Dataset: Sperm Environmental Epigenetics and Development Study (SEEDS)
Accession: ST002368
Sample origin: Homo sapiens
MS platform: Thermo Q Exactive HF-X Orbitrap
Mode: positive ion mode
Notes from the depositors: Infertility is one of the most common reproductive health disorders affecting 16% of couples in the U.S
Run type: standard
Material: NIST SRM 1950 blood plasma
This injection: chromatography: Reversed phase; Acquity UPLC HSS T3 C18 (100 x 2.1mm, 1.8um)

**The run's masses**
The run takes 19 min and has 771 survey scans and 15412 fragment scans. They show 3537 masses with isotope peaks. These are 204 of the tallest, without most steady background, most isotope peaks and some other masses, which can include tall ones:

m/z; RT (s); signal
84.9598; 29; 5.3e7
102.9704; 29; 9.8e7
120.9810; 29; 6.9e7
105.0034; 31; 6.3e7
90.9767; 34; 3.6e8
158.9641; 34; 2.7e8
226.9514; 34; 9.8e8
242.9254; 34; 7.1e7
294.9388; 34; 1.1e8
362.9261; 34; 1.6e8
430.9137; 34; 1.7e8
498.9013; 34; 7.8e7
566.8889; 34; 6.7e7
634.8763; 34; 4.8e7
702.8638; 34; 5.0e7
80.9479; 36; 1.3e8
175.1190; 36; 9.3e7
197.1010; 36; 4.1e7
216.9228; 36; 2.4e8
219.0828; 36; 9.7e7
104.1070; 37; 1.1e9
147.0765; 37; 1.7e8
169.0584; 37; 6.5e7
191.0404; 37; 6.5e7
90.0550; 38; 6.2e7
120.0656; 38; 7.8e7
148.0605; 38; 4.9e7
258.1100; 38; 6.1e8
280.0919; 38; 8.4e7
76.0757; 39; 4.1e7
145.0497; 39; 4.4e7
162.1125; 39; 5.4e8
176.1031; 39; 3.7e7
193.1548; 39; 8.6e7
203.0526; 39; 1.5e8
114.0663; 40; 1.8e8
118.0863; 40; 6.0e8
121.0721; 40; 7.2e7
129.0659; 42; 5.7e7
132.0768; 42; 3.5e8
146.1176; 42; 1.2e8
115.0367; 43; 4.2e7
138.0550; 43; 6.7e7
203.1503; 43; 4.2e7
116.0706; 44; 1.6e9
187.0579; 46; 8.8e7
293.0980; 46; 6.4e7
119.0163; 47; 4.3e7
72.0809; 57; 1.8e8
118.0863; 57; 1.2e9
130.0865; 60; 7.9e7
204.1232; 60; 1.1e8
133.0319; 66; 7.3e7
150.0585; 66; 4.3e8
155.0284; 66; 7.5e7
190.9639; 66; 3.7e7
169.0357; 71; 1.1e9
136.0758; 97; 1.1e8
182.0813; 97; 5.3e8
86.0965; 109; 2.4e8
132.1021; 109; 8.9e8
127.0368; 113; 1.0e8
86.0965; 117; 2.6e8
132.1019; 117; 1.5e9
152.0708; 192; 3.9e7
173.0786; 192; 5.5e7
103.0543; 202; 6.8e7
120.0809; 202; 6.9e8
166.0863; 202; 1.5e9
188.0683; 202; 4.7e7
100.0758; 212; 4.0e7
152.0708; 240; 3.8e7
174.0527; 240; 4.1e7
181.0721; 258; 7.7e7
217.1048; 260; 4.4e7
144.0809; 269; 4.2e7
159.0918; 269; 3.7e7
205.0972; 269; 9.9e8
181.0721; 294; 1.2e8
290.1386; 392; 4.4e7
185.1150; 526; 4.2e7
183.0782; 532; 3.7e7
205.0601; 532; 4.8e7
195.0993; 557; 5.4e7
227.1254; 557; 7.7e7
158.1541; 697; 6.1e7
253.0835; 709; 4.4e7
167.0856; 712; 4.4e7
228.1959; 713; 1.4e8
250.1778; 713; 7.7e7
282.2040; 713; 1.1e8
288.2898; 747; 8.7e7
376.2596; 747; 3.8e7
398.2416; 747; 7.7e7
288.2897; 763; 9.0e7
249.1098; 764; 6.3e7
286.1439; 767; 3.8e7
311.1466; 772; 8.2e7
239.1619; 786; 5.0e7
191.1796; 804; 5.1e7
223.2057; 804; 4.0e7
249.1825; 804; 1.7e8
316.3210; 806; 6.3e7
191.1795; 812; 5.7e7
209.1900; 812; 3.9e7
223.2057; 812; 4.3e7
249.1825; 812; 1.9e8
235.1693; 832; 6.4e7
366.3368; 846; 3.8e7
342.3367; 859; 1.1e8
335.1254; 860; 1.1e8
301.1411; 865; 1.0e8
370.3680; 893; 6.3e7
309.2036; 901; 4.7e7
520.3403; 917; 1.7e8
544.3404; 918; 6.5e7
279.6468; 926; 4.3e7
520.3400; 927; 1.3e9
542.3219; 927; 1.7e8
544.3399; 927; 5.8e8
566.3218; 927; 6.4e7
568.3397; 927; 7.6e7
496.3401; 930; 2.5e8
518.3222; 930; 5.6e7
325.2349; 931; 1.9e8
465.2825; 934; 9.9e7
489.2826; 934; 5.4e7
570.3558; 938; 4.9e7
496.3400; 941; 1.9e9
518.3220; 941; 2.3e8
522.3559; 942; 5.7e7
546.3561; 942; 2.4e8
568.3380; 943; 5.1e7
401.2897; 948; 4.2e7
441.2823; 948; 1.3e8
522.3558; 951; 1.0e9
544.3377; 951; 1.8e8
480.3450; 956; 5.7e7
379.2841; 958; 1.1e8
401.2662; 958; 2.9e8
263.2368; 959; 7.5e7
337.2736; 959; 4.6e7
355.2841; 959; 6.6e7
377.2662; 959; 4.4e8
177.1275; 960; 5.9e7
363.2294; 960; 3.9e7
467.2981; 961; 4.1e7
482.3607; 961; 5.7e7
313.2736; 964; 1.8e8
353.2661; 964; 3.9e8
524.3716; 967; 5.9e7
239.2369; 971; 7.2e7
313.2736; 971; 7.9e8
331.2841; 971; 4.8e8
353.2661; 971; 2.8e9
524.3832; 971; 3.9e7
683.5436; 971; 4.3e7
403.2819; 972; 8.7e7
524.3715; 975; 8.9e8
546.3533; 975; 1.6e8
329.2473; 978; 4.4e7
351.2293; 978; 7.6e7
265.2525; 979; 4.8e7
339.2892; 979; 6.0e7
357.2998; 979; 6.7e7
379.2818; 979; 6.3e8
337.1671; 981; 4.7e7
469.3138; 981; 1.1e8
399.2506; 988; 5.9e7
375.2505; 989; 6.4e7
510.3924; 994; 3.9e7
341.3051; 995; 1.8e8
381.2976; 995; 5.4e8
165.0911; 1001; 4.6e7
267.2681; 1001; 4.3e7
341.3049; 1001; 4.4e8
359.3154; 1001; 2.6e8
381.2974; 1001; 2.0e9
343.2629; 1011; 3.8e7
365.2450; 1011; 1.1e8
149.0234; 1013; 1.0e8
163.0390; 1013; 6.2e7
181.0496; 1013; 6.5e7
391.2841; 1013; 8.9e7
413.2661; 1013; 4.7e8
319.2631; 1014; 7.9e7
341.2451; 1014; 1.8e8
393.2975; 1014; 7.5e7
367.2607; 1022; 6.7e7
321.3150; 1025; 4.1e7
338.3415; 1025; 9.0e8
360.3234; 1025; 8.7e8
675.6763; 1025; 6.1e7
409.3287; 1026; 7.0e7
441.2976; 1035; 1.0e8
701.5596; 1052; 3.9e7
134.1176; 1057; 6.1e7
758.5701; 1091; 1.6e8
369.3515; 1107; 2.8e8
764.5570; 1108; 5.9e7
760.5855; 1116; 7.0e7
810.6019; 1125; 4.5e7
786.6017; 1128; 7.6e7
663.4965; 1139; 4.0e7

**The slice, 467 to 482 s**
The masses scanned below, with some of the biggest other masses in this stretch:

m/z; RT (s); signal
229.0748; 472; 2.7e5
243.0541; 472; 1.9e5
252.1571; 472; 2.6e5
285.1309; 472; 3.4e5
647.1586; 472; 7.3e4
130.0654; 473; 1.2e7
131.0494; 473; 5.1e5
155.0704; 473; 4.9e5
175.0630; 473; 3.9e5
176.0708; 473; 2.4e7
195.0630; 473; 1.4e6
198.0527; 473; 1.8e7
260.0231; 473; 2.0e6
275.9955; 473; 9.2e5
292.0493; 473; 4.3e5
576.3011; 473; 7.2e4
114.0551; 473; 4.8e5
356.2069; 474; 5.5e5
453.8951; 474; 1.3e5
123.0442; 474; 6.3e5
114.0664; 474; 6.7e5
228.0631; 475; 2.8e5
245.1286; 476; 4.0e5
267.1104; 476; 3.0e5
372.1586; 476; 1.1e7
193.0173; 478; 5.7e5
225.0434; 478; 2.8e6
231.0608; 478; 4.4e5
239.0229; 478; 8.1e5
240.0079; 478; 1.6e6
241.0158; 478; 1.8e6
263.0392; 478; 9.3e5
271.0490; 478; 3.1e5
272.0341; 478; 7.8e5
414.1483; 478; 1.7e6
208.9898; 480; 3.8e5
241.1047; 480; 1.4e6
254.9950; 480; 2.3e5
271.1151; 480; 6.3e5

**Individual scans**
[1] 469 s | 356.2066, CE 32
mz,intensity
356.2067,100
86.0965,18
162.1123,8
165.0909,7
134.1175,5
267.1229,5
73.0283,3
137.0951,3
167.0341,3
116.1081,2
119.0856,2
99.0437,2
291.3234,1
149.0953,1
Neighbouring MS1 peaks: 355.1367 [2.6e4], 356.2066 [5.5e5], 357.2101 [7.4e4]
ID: Formula candidates: C18H30NO6+ 0.89. Under C18H30NO6+: fragment formulas: 267.1229 C14H19O5+, 167.0341 C8H7O4+, 165.0909 C10H13O2+, 162.1123 C7H16NO3+, 149.0953 C10H13O+, 134.1175 C6H16NO2+, 119.0856 C9H11+, 116.1081 C6H14NO+, 99.0437 C5H7O2+, 86.0965 C5H12N+, 73.0283 C3H5O2+.

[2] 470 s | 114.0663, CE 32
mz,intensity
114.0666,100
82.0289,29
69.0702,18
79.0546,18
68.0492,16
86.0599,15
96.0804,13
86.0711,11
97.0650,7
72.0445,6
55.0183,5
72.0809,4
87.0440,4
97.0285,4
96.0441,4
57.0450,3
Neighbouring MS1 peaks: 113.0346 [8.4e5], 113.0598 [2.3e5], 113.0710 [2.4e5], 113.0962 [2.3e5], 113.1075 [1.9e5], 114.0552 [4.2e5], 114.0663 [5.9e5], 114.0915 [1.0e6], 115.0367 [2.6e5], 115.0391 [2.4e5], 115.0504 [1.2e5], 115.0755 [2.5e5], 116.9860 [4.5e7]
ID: Ion formula C4H8N3O+; adduct and structure open. The spectrum may be mixed.

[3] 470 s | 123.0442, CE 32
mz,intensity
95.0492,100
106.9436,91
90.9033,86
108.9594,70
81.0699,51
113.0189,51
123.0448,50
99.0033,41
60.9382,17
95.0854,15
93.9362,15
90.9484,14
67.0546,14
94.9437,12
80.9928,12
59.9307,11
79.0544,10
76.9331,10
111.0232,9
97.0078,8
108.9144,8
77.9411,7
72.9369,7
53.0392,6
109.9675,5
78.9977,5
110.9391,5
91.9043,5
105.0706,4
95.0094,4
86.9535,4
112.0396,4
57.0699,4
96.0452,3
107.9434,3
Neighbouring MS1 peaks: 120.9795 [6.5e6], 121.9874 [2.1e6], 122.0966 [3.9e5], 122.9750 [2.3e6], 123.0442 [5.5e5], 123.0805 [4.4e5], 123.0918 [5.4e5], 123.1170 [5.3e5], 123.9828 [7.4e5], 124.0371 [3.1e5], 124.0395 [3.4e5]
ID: Tentative composition C7H7O2+. The call may need more than this one scan. The spectrum may be mixed.

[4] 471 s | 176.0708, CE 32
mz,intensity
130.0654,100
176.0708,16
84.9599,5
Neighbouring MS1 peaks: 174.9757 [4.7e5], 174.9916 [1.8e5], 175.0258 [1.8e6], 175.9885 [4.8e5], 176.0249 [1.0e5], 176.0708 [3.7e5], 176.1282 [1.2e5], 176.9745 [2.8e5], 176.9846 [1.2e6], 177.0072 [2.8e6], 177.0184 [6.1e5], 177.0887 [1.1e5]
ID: C10H10NO2+; most likely C10H9NO2 as [M+H]+. No structure assigned. Confidence 1.00. Likely class: Indoles and derivatives.
Annotated peaks: 130.0654 C9H8N+ (CH2O2 lost); 176.0708 precursor
Candidates for C10H9NO2 [M+H]+, with the chance of each: Indole-3-acetic acid, O=C(O)Cc1c[nH]c2ccccc12: 0.37; not listed: 0.63

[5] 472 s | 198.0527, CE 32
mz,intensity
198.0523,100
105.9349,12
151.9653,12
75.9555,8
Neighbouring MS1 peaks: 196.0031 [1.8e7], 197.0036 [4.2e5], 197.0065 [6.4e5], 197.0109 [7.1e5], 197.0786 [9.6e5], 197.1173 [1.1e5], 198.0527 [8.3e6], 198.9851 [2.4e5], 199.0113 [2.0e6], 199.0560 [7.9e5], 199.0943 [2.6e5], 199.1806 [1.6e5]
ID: Comes out with scan 4, and together they fit one molecule, C10H9NO2, as [M+H]+ there and [M+Na]+ here. The ion is then C10H9NNaO2+.

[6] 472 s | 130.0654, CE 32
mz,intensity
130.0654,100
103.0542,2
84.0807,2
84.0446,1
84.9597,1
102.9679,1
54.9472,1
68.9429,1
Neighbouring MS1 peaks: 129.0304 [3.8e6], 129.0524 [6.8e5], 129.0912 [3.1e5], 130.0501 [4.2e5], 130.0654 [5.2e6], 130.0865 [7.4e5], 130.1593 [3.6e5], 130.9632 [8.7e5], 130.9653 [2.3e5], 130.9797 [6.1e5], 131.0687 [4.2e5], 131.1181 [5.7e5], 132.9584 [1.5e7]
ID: Tentative composition C9H8N+. This scan alone may not settle the call.

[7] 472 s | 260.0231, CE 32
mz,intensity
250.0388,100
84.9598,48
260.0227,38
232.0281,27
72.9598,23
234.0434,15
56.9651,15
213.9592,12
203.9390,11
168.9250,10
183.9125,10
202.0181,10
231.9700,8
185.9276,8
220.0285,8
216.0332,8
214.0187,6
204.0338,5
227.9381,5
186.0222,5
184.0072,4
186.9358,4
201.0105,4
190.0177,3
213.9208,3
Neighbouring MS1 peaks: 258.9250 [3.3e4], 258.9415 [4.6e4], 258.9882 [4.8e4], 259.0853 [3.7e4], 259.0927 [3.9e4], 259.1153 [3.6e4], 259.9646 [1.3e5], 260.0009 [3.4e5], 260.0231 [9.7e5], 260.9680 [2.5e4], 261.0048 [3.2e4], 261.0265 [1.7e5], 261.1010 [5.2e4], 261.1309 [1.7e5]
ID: Probably not a sample metabolite as such: calcium adduct ion, CaC11H10NO4+. Confidence 0.79.

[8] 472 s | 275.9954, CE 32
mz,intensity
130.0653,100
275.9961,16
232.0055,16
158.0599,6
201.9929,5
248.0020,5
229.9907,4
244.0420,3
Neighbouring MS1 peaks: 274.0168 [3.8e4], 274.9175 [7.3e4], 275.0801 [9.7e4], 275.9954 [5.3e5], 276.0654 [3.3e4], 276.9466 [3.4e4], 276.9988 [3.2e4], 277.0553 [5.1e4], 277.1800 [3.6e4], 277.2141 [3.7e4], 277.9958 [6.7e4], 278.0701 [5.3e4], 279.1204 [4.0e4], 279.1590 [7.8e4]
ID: Mass differences fit CO2 to 232.0055.

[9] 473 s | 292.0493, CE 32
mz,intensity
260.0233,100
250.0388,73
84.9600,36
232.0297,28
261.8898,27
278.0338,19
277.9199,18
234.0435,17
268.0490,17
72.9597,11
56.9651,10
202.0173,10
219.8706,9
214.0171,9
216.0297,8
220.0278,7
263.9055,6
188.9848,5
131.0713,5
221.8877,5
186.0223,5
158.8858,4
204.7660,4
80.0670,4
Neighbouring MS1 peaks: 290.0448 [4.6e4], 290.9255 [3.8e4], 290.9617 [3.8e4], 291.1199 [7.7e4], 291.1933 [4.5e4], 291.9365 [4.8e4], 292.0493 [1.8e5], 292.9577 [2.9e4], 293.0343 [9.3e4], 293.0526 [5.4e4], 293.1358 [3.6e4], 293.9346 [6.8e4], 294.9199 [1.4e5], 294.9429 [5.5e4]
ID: Mass differences fit CH4O to 260.0233, C2H2O to 250.0388.

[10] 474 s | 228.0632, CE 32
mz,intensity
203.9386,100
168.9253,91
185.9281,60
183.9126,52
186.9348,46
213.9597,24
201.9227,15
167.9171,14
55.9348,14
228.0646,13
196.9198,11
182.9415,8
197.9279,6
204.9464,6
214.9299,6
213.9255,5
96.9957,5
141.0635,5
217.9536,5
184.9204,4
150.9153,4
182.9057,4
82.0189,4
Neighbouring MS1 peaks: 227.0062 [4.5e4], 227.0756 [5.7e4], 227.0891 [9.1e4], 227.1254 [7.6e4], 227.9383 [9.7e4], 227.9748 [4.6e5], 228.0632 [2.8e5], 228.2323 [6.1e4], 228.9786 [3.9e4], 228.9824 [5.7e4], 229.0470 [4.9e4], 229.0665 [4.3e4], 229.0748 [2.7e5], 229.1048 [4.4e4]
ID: Reads as inorganic or metal-containing ion. Confidence 0.80. The spectrum may be mixed.

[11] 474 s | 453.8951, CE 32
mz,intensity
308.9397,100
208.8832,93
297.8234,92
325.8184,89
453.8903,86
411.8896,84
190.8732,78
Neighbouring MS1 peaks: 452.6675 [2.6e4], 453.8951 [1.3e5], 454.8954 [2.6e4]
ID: Reads as inorganic or metal-containing ion. Confidence 0.80.

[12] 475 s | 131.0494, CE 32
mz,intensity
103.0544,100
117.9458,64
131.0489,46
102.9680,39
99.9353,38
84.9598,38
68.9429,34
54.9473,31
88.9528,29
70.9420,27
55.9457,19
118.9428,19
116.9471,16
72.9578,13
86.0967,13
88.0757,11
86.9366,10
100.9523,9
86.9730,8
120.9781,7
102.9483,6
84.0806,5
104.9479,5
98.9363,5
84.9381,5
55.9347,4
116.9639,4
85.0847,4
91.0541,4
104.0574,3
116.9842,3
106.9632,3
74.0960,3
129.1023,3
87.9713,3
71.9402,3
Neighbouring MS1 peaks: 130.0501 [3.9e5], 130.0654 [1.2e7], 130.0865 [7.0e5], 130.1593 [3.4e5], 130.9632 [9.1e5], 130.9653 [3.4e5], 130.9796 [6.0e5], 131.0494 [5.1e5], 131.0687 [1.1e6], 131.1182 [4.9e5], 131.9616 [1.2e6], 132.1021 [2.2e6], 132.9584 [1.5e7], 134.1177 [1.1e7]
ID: Mass differences fit CO to 103.0544. Small ions: 103.0544 C8H7+. The spectrum may be mixed.

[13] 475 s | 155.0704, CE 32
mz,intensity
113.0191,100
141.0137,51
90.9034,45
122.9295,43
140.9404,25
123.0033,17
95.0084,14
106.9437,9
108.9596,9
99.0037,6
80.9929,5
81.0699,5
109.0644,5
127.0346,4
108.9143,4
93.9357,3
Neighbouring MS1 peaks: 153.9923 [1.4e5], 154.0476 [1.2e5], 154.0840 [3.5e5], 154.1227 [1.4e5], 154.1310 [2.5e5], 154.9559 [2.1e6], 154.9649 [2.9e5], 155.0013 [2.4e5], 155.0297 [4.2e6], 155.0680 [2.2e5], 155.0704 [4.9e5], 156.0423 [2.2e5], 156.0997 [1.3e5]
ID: Tentative composition C8H11O3+. The call may need more than this one scan. Much of the strong signal is not assigned to this ion. The spectrum may be mixed.

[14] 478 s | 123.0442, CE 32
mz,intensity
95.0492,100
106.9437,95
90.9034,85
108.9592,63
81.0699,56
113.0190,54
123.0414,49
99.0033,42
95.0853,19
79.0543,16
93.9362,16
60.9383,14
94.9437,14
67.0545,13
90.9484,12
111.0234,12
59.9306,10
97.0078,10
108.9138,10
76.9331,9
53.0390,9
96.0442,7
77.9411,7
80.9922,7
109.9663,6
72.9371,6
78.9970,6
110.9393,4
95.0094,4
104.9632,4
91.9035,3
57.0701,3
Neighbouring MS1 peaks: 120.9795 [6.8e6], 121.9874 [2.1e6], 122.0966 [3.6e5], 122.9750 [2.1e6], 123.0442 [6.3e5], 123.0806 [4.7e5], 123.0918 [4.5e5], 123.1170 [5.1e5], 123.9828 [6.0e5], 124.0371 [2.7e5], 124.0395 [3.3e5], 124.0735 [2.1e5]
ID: Tentative composition C7H7O2+. The call may need more than this one scan. The spectrum may be mixed.

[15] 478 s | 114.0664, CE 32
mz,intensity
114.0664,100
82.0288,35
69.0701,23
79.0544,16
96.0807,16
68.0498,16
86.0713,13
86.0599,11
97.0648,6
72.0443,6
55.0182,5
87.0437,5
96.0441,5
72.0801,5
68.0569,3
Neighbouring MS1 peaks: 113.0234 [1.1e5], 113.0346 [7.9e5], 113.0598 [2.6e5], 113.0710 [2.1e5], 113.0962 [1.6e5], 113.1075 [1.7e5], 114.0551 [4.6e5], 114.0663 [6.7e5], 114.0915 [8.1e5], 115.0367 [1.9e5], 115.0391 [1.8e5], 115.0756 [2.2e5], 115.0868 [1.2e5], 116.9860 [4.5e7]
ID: Ion formula C4H8N3O+; adduct and structure open. The spectrum may be mixed.

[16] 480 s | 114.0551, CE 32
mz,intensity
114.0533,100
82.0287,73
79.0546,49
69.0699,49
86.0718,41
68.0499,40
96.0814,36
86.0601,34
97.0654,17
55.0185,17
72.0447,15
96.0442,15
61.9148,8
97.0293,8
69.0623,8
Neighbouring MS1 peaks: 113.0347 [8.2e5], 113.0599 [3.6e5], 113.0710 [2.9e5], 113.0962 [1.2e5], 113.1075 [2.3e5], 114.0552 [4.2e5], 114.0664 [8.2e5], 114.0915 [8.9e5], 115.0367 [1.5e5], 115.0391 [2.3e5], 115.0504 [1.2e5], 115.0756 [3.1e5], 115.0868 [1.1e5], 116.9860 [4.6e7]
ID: C5H8NO2+; most likely C5H7NO2 as [M+H]+. No structure assigned. The spectrum may be mixed.

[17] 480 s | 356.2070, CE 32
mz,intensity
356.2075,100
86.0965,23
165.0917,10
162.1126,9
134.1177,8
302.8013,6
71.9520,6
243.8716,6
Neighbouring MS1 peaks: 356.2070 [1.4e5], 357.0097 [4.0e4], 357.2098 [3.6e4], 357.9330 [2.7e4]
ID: Formula candidates: C18H30NO6+ 0.58. Under C18H30NO6+: assigned product ions: 165.0917 C10H13O2+, 162.1126 C7H16NO3+, 134.1177 C6H16NO2+, 86.0965 C5H12N+.

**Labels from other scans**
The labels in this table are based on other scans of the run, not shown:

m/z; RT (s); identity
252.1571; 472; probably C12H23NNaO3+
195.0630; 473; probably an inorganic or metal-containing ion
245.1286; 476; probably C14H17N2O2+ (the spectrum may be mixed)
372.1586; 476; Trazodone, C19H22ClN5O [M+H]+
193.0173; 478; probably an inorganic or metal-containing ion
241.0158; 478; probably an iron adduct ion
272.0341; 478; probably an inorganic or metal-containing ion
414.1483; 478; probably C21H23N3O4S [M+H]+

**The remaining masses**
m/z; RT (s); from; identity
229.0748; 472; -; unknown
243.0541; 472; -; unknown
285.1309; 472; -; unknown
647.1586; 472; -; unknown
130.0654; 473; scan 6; tentatively C9H8N+
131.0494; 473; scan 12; unknown
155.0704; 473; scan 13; tentatively C8H11O3+ (the spectrum may be mixed)
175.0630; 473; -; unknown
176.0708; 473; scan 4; probably C10H9NO2 [M+H]+
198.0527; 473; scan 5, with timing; probably [M+Na]+ of the molecule that gives 176.0708 (C10H9NO2)
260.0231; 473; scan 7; probably a calcium adduct ion
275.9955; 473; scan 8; unknown
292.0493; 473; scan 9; unknown
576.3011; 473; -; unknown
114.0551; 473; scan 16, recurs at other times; probably C5H7NO2 [M+H]+ (the spectrum may be mixed) (perhaps background, or a peak's tail)
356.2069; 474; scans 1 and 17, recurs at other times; unknown (perhaps background, or a peak's tail)
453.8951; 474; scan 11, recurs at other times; probably an inorganic or metal-containing ion (perhaps background, or a peak's tail)
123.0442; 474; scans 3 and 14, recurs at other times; tentatively C7H7O2+ (the spectrum may be mixed) (perhaps background, or a peak's tail)
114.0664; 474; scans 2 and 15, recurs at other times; probably C4H8N3O+ (the spectrum may be mixed) (perhaps background, or a peak's tail)
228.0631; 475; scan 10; probably an inorganic or metal-containing ion
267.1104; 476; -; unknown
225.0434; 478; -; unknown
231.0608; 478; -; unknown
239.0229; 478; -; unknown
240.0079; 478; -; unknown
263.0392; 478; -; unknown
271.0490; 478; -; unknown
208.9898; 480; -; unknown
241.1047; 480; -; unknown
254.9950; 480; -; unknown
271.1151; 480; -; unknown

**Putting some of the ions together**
- At 473 s, 2 masses probably come from one molecule, C10H9NO2: 176.0708 [M+H]+ and 198.0527 [M+Na]+.